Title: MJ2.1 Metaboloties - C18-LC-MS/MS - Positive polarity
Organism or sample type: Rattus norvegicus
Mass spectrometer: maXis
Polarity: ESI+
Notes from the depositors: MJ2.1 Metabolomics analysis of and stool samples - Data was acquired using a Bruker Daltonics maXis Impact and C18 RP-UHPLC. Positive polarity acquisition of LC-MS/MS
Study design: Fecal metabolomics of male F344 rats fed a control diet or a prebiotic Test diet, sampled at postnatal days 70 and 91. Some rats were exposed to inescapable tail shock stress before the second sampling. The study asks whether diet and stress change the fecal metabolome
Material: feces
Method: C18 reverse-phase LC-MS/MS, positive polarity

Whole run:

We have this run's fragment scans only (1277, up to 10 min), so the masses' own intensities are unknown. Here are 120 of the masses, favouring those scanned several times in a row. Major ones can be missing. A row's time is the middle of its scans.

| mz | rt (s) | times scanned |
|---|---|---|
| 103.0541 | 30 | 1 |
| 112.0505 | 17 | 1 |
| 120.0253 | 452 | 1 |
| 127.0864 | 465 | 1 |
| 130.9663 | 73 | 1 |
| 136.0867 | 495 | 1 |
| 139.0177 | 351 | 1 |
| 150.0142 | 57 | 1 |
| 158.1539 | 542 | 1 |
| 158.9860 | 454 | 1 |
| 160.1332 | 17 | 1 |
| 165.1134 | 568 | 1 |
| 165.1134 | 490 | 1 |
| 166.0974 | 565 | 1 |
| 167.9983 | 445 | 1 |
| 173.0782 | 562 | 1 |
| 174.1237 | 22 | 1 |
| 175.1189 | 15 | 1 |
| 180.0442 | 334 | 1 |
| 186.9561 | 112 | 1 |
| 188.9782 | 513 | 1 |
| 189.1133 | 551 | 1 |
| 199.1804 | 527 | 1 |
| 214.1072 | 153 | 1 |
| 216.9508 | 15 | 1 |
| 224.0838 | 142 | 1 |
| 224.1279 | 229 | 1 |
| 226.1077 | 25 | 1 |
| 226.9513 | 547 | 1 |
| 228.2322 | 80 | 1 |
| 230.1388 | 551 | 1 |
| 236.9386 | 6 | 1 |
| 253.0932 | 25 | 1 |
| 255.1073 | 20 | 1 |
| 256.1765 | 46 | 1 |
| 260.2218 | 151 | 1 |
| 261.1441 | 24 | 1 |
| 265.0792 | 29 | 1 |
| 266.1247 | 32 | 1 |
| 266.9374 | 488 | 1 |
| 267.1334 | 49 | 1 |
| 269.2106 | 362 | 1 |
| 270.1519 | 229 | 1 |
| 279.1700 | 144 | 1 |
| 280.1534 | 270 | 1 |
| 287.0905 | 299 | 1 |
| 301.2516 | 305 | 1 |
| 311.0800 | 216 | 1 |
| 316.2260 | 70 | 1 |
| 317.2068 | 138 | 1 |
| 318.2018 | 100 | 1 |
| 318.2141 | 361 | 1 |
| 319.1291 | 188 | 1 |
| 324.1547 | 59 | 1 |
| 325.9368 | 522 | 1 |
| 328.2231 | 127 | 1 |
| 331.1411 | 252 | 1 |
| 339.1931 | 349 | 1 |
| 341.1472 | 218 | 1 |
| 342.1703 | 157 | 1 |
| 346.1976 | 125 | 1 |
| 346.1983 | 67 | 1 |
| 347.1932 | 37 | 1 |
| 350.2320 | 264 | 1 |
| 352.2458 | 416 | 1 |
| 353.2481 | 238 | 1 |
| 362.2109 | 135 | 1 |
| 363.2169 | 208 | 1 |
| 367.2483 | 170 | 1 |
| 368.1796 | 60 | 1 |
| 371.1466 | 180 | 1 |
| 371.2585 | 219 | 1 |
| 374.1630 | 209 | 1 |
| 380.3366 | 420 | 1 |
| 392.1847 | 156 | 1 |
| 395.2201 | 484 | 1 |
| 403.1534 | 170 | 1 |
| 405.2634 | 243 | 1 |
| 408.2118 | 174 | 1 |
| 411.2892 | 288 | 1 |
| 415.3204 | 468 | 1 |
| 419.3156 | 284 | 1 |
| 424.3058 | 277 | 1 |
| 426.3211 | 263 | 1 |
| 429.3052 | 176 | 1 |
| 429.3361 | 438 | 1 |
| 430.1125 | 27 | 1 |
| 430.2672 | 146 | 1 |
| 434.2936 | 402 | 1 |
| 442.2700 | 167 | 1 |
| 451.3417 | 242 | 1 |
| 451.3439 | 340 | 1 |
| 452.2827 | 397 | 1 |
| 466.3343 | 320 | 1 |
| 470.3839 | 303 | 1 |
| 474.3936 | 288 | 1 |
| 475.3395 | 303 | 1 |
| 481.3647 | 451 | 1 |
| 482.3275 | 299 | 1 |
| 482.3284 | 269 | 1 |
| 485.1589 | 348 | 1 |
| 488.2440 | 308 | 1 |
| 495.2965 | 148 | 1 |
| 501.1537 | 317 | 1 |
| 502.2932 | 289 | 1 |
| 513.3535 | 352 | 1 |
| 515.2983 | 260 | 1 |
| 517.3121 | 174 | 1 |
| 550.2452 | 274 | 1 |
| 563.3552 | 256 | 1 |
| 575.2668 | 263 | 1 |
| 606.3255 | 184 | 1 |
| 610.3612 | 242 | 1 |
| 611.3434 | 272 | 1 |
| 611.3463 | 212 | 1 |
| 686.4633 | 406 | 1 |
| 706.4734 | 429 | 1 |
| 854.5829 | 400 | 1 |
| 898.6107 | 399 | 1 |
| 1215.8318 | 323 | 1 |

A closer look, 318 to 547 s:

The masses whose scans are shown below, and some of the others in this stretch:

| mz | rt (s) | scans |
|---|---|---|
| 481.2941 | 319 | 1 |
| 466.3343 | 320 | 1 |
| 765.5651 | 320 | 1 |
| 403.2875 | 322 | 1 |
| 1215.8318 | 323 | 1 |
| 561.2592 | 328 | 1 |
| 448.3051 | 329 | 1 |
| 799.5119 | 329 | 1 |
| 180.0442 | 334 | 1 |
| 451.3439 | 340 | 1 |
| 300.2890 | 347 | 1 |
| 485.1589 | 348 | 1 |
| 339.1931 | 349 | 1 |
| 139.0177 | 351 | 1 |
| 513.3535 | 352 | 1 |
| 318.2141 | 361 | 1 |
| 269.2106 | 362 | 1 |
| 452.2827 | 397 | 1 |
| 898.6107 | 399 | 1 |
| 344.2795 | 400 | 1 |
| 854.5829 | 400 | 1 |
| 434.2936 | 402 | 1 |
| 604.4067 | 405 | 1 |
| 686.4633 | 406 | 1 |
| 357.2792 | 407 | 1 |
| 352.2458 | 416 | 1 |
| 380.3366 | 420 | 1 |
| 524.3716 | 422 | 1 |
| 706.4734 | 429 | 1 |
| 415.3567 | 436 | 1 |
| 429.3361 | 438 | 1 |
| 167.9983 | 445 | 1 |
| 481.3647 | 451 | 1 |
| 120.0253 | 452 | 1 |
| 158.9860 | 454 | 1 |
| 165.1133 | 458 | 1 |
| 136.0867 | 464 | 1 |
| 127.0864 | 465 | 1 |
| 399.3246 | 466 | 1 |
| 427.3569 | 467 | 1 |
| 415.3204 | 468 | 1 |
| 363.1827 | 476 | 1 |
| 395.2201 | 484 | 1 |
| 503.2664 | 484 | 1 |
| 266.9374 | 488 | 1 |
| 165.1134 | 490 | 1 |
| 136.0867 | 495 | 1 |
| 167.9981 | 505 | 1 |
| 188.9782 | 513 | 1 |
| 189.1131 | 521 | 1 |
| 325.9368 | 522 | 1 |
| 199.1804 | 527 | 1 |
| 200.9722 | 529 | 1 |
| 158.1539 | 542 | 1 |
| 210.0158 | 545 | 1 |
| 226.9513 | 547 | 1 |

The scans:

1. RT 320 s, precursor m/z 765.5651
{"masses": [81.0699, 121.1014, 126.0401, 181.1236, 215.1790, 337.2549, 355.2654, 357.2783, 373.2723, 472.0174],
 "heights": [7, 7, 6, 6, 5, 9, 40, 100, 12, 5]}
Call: The ion is C48H77O7+. Estimated probability 0.99. Class: Steroids and steroid derivatives.
Peak formulas, by exact mass:
- 81.0699: C6H9+
- 121.1014: C9H13+
- 215.1790: C16H23+
- 357.2783: C24H37O2+
- 373.2723: C24H37O3+

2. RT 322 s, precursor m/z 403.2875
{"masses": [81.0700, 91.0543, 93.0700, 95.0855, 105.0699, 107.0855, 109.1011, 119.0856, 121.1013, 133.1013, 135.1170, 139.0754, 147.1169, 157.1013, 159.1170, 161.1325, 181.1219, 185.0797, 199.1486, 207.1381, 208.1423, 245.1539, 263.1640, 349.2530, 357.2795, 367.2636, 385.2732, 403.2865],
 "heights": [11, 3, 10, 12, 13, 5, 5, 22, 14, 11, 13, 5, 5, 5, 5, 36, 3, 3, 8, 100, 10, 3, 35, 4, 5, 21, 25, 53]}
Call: By mass alone: 161.1325 C12H17+, 135.1170 C10H15+, 133.1013 C10H13+, 121.1013 C9H13+, 119.0856 C9H11+, 109.1011 C8H13+, 105.0699 C8H9+, 95.0855 C7H11+, 93.0700 C7H9+, 81.0700 C6H9+.

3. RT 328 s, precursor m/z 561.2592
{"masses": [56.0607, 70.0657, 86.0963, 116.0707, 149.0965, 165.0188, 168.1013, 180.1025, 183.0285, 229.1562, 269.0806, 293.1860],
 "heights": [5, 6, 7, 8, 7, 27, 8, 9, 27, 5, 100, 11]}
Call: By mass alone: 149.0965 C10H13O+, 116.0707 C5H10NO2+, 86.0963 C5H12N+, 70.0657 C4H8N+. Formula candidates: C32H37N2O7+, score 0.14.

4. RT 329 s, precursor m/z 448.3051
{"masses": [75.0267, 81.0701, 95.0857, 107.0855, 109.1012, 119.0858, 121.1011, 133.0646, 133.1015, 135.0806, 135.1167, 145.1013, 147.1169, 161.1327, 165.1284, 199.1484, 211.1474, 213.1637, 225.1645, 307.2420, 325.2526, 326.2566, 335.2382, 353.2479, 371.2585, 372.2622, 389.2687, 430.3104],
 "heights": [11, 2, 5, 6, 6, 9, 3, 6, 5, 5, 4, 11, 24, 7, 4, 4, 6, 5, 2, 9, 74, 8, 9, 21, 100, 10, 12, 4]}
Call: Ion C26H42NO5+, likely [M+NH4]+ of C26H38O5; structure open. Estimated probability 0.87. Class: Steroids and steroid derivatives.
Peak formulas, by exact mass:
- 95.0857: C7H11+
- 107.0855: C8H11+
- 109.1012: C8H13+
- 119.0858: C9H11+
- 133.0646: C9H9O+
- 133.1015: C10H13+
- 135.0806: C9H11O+
- 135.1167: C10H15+
- 145.1013: C11H13+
- 147.1169: C11H15+
- 161.1327: C12H17+
- 165.1284: C11H17O+
- 199.1484: C15H19+
- 211.1474: C16H19+
- 213.1637: C16H21+
- 307.2420: C23H31+
- 325.2526: C23H33O+
- 335.2382: C24H31O+
- 353.2479: C24H33O2+
- 371.2585: C24H35O3+ (C2H7NO2 lost)
- 389.2687: C24H37O4+ (C2H5NO lost)

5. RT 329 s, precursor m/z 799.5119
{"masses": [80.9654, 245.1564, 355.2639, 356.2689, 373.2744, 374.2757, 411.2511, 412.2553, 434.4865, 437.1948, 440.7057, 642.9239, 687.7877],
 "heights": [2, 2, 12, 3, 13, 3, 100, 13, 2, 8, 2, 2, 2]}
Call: The ion is C48H72NaO8+. Estimated probability 1.00. Class: Steroids and steroid derivatives.
Peak formulas, by exact mass:
- 355.2639: C24H35O2+
- 373.2744: C24H37O3+

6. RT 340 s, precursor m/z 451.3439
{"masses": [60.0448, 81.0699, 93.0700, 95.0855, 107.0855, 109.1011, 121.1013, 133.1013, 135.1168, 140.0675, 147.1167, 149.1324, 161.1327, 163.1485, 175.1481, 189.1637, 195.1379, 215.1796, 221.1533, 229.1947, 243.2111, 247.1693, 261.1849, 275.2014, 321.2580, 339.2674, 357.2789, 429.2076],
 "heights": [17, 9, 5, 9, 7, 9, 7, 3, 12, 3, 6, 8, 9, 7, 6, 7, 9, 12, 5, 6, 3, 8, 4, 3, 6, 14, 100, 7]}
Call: [M+H]+ of C27H46O5; a weak lead is CC(CCC(=O)OCCCO)C1CCC2C3C(O)CC4CC(O)CCC4(C)C3CCC12C or something close to it. Estimated probability 0.55.
Peak formulas, by exact mass:
- 81.0699: C6H9+
- 93.0700: C7H9+
- 95.0855: C7H11+
- 107.0855: C8H11+
- 109.1011: C8H13+
- 121.1013: C9H13+
- 135.1168: C10H15+
- 147.1167: C11H15+
- 149.1324: C11H17+
- 161.1327: C12H17+
- 163.1485: C12H19+
- 175.1481: C13H19+
- 189.1637: C14H21+
- 195.1379: C12H19O2+
- 215.1796: C16H23+
- 221.1533: C14H21O2+
- 229.1947: C17H25+
- 247.1693: C16H23O2+
- 321.2580: C24H33+
- 339.2674: C24H35O+
- 357.2789: C24H37O2+

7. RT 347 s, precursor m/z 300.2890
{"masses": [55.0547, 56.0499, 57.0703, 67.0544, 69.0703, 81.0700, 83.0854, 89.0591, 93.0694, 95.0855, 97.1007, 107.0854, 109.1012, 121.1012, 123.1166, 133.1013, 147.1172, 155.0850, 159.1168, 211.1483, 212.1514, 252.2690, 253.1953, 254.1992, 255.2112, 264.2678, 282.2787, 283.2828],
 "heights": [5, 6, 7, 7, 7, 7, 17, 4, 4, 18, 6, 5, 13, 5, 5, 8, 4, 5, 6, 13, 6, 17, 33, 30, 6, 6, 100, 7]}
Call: The ion is C18H38NO2+. Estimated probability 0.99.
Peak formulas, by exact mass:
- 55.0547: C4H7+
- 56.0499: C3H6N+
- 57.0703: C4H9+
- 67.0544: C5H7+
- 69.0703: C5H9+
- 81.0700: C6H9+
- 83.0854: C6H11+
- 93.0694: C7H9+
- 95.0855: C7H11+
- 97.1007: C7H13+
- 107.0854: C8H11+
- 109.1012: C8H13+
- 121.1012: C9H13+
- 123.1166: C9H15+
- 133.1013: C10H13+
- 252.2690: C17H34N+ (CH4O2 lost)
- 264.2678: C18H34N+ (2 H2O lost)
- 282.2787: C18H36NO+ (H2O lost)

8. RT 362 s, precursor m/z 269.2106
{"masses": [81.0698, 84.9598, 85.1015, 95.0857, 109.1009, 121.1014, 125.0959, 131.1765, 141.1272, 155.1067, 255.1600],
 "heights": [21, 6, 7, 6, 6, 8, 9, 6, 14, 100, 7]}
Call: Best ion formula, uncertain: C16H29O3+. Estimated probability 0.71.
Peak formulas, by exact mass:
- 81.0698: C6H9+
- 85.1015: C6H13+
- 95.0857: C7H11+
- 109.1009: C8H13+
- 121.1014: C9H13+
- 125.0959: C8H13O+
- 141.1272: C9H17O+
- 155.1067: C9H15O2+

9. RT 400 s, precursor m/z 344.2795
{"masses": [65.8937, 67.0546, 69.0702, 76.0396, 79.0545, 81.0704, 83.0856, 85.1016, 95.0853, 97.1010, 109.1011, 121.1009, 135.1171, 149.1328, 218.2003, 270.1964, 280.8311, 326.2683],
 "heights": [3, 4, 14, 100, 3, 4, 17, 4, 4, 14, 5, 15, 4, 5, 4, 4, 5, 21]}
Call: The ion is C19H38NO4+. Estimated probability 1.00. Class: Carboxylic acids and derivatives.
Peak formulas, by exact mass:
- 67.0546: C5H7+
- 69.0702: C5H9+
- 76.0396: C2H6NO2+
- 81.0704: C6H9+
- 83.0856: C6H11+
- 85.1016: C6H13+
- 95.0853: C7H11+
- 97.1010: C7H13+
- 109.1011: C8H13+
- 121.1009: C9H13+
- 135.1171: C10H15+
- 149.1328: C11H17+
- 326.2683: C19H36NO3+ (H2O lost)

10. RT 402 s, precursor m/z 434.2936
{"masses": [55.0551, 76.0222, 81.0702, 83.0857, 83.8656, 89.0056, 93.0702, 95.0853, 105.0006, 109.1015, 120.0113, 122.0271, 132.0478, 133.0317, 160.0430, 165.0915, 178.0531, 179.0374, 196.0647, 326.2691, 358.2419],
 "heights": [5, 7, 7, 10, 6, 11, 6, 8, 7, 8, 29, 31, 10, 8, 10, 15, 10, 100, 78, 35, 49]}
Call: Ion C22H44NO5S+, likely [M+H]+ of C22H43NO5S; structure open. Estimated probability 0.97. Class: Carboxylic acids and derivatives.
Ranked candidates for C22H43NO5S [M+H]+:
- CCCCCCCCCCCCCCCC(=O)NC(CSCC(O)CO)C(=O)O 0.50
- CCCCCCCCCCCCCCCC(=O)NC(CSC(CO)CO)C(=O)O 0.09
- none of these 0.41
Peak formulas, by exact mass:
- 55.0551: C4H7+
- 76.0222: C2H6NS+
- 81.0702: C6H9+
- 83.0857: C6H11+
- 89.0056: C3H5OS+
- 93.0702: C7H9+
- 95.0853: C7H11+
- 105.0006: C3H5O2S+
- 109.1015: C8H13+
- 120.0113: C3H6NO2S+
- 122.0271: C3H8NO2S+
- 132.0478: C5H10NOS+
- 133.0317: C5H9O2S+
- 160.0430: C6H10NO2S+
- 165.0915: C10H13O2+
- 178.0531: C6H12NO3S+
- 179.0374: C6H11O4S+
- 196.0647: C6H14NO4S+
- 326.2691: C19H36NO3+
- 358.2419: C19H36NO3S+ (C3H8O2 lost)

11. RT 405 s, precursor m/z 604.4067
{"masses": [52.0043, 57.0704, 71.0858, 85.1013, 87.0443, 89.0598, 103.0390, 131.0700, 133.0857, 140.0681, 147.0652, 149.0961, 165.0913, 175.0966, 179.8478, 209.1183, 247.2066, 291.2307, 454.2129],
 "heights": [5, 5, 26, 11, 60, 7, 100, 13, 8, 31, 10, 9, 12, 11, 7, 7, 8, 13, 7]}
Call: Ion C31H58NO10+, likely [M+NH4]+ of C31H54O10; structure open. Estimated probability 0.98. Class: Phenol ethers.
Ranked candidates for C31H54O10 [M+NH4]+:
- CCCCCCCCCc1ccc(OCCOCCOCCOCCOCCOCCOCCOCC(=O)O)cc1 0.50
- CCC(C)CCC(CC)c1ccc(OCCOCCOCCOCCOCCOCCOCCOCC(=O)O)cc1 0.07
- none of these 0.43
Peak formulas, by exact mass:
- 57.0704: C4H9+
- 71.0858: C5H11+
- 85.1013: C6H13+
- 87.0443: C4H7O2+
- 89.0598: C4H9O2+
- 103.0390: C4H7O3+
- 131.0700: C6H11O3+
- 133.0857: C6H13O3+
- 147.0652: C6H11O4+
- 149.0961: C10H13O+
- 165.0913: C10H13O2+
- 175.0966: C8H15O4+
- 209.1183: C12H17O3+
- 247.2066: C17H27O+
- 291.2307: C19H31O2+

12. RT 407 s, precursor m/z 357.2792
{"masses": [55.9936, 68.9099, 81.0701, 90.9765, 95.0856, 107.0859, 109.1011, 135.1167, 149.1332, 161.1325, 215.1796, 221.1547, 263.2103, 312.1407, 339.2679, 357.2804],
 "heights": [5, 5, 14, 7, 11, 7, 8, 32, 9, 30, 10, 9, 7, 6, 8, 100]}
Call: The ion is C24H37O2+. Estimated probability 0.99. Class: Steroids and steroid derivatives.
Peak formulas, by exact mass:
- 81.0701: C6H9+
- 95.0856: C7H11+
- 107.0859: C8H11+
- 109.1011: C8H13+
- 135.1167: C10H15+
- 149.1332: C11H17+
- 161.1325: C12H17+
- 215.1796: C16H23+
- 221.1547: C14H21O2+
- 339.2679: C24H35O+ (H2O lost)
- 357.2804: C24H37O2+ (precursor)

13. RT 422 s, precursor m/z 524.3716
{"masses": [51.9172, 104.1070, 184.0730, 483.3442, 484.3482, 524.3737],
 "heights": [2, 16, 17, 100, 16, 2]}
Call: The ion is C26H55NO7P+. Estimated probability 0.94. Class: Glycerophospholipids.
Peak formulas, by exact mass:
- 104.1070: C5H14NO+
- 184.0730: C5H15NO4P+
- 483.3442: C24H52O7P+ (C2H3N lost)
- 524.3737: C26H55NO7P+ (precursor)

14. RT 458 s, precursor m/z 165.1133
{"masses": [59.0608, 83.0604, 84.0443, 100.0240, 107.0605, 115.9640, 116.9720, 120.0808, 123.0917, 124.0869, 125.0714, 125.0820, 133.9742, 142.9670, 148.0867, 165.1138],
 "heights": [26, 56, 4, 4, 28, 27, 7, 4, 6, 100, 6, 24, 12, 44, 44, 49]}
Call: The ion is C8H13N4+. Estimated probability 1.00.
Peak formulas, by exact mass:
- 59.0608: C2H7N2+
- 83.0604: C4H7N2+ (C4H6N2 lost)
- 107.0605: C6H7N2+ (C2H6N2 lost)
- 123.0917: C7H11N2+ (CH2N2 lost)
- 124.0869: C6H10N3+ (C2H3N lost)
- 125.0820: C5H9N4+ (C3H4 lost)
- 148.0867: C8H10N3+ (NH3 lost)
- 165.1138: C8H13N4+ (precursor)

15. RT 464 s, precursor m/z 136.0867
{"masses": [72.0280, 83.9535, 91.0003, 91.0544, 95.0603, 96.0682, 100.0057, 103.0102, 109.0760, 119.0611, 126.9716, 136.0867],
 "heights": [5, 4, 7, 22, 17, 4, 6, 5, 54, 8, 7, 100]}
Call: The ion is C7H10N3+. Estimated probability 1.00.
Peak formulas, by exact mass:
- 95.0603: C5H7N2+ (C2H3N lost)
- 109.0760: C6H9N2+ (HCN lost)
- 119.0611: C7H7N2+ (NH3 lost)
- 136.0867: C7H10N3+ (precursor)

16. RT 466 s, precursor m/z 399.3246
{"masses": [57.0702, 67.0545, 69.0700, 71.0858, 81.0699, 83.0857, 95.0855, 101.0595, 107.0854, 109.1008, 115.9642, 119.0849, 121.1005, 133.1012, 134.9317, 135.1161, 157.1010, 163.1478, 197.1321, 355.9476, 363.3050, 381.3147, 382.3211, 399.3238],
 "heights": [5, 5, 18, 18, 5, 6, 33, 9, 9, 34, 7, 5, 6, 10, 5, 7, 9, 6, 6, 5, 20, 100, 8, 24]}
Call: The ion is C27H43O2+. Estimated probability 0.99. Class: Steroids and steroid derivatives.
Peak formulas, by exact mass:
- 57.0702: C4H9+
- 67.0545: C5H7+
- 69.0700: C5H9+
- 71.0858: C5H11+
- 81.0699: C6H9+
- 83.0857: C6H11+
- 95.0855: C7H11+
- 101.0595: C5H9O2+
- 107.0854: C8H11+
- 109.1008: C8H13+
- 119.0849: C9H11+
- 121.1005: C9H13+
- 133.1012: C10H13+
- 135.1161: C10H15+
- 157.1010: C12H13+
- 163.1478: C12H19+
- 197.1321: C15H17+
- 363.3050: C27H39+ (2 H2O lost)
- 381.3147: C27H41O+ (H2O lost)
- 399.3238: C27H43O2+ (precursor)

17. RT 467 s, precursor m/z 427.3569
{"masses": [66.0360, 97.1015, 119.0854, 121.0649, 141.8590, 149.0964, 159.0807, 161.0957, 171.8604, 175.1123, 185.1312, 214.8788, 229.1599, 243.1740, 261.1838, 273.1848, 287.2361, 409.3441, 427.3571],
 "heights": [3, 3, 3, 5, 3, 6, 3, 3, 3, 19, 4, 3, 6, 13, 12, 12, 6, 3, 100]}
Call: The ion is C29H47O2+. Estimated probability 0.99.
Peak formulas, by exact mass:
- 97.1015: C7H13+
- 119.0854: C9H11+
- 121.0649: C8H9O+
- 149.0964: C10H13O+
- 159.0807: C11H11O+
- 161.0957: C11H13O+
- 175.1123: C12H15O+
- 229.1599: C16H21O+
- 243.1740: C17H23O+
- 261.1838: C17H25O2+
- 273.1848: C18H25O2+
- 287.2361: C20H31O+
- 427.3571: C29H47O2+ (precursor)

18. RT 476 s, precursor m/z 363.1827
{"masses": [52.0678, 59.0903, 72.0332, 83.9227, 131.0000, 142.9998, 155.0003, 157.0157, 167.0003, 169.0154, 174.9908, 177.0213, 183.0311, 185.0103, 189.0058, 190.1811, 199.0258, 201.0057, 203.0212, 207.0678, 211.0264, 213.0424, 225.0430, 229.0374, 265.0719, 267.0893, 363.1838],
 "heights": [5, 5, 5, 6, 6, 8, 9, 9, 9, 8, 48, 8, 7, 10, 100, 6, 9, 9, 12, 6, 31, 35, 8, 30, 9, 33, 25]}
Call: Reads as metal adduct ion. Estimated probability 0.92.

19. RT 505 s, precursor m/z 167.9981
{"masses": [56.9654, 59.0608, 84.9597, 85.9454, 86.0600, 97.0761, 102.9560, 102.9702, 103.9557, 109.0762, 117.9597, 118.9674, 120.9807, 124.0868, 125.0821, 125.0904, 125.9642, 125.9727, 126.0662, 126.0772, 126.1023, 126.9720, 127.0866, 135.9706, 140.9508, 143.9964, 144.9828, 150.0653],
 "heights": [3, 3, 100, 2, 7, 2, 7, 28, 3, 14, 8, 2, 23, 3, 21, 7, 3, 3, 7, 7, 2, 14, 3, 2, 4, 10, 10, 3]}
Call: Reads as inorganic or metal-containing ion. Estimated probability 0.80.

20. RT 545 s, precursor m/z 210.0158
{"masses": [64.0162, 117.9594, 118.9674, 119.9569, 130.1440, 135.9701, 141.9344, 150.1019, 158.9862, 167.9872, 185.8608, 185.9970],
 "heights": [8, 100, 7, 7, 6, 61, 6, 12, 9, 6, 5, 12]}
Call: Reads as inorganic or metal-containing ion. Estimated probability 0.80.

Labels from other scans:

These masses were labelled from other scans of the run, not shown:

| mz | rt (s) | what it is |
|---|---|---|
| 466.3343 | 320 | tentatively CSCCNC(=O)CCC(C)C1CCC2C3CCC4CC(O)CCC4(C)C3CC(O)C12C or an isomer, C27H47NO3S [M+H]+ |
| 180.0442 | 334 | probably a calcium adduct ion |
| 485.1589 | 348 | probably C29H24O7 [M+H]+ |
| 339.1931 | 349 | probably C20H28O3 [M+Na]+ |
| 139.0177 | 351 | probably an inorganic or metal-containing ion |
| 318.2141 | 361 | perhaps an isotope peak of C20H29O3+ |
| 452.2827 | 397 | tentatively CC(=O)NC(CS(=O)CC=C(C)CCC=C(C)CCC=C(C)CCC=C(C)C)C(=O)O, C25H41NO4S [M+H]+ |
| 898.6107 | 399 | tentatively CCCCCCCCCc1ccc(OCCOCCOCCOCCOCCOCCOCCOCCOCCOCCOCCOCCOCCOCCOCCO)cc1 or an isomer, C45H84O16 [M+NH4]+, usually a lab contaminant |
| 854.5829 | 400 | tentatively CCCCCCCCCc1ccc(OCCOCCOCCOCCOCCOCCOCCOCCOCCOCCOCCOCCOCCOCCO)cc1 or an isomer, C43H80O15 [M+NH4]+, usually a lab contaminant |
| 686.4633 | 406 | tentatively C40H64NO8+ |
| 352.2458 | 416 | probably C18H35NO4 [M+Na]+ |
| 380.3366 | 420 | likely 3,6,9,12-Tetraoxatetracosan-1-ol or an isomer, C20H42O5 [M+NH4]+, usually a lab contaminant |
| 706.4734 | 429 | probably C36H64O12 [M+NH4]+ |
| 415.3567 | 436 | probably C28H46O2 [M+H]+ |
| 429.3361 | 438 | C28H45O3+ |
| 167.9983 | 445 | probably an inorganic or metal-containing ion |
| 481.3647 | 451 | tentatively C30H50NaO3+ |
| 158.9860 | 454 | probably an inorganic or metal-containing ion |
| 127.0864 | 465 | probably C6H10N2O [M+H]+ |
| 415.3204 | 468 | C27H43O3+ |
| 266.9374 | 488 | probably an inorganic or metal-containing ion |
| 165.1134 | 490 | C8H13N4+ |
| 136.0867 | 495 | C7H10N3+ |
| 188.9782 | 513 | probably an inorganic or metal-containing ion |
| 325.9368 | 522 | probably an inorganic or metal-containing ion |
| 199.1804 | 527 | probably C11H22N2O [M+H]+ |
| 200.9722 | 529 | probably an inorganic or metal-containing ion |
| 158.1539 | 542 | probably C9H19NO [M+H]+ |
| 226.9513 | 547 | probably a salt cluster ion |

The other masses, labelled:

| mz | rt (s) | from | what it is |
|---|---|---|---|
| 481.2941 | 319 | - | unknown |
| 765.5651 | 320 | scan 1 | C48H77O7+ |
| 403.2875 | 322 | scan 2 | unknown |
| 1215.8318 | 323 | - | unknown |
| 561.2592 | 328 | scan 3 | unknown |
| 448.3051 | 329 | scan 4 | probably C26H38O5 [M+NH4]+ |
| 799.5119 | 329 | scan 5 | C48H72NaO8+ |
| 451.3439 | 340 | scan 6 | tentatively CC(CCC(=O)OCCCO)C1CCC2C3C(O)CC4CC(O)CCC4(C)C3CCC12C or an isomer, C27H46O5 [M+H]+ |
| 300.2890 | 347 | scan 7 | C18H38NO2+ |
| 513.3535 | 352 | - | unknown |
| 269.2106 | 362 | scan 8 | tentatively C16H29O3+ |
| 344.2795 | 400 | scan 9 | C19H38NO4+ |
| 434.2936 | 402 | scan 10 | probably C22H43NO5S [M+H]+ |
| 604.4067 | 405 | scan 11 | probably C31H54O10 [M+NH4]+ |
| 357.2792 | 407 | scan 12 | C24H37O2+ |
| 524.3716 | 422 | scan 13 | C26H55NO7P+ |
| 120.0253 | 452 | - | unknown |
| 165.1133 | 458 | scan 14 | C8H13N4+ |
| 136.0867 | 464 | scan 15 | C7H10N3+ |
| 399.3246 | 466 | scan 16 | C27H43O2+ |
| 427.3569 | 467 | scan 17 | C29H47O2+ |
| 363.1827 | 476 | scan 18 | probably a metal adduct ion |
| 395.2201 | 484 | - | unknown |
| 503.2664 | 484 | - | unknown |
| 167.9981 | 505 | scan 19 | probably an inorganic or metal-containing ion |
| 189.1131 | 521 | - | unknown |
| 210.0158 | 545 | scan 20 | probably an inorganic or metal-containing ion |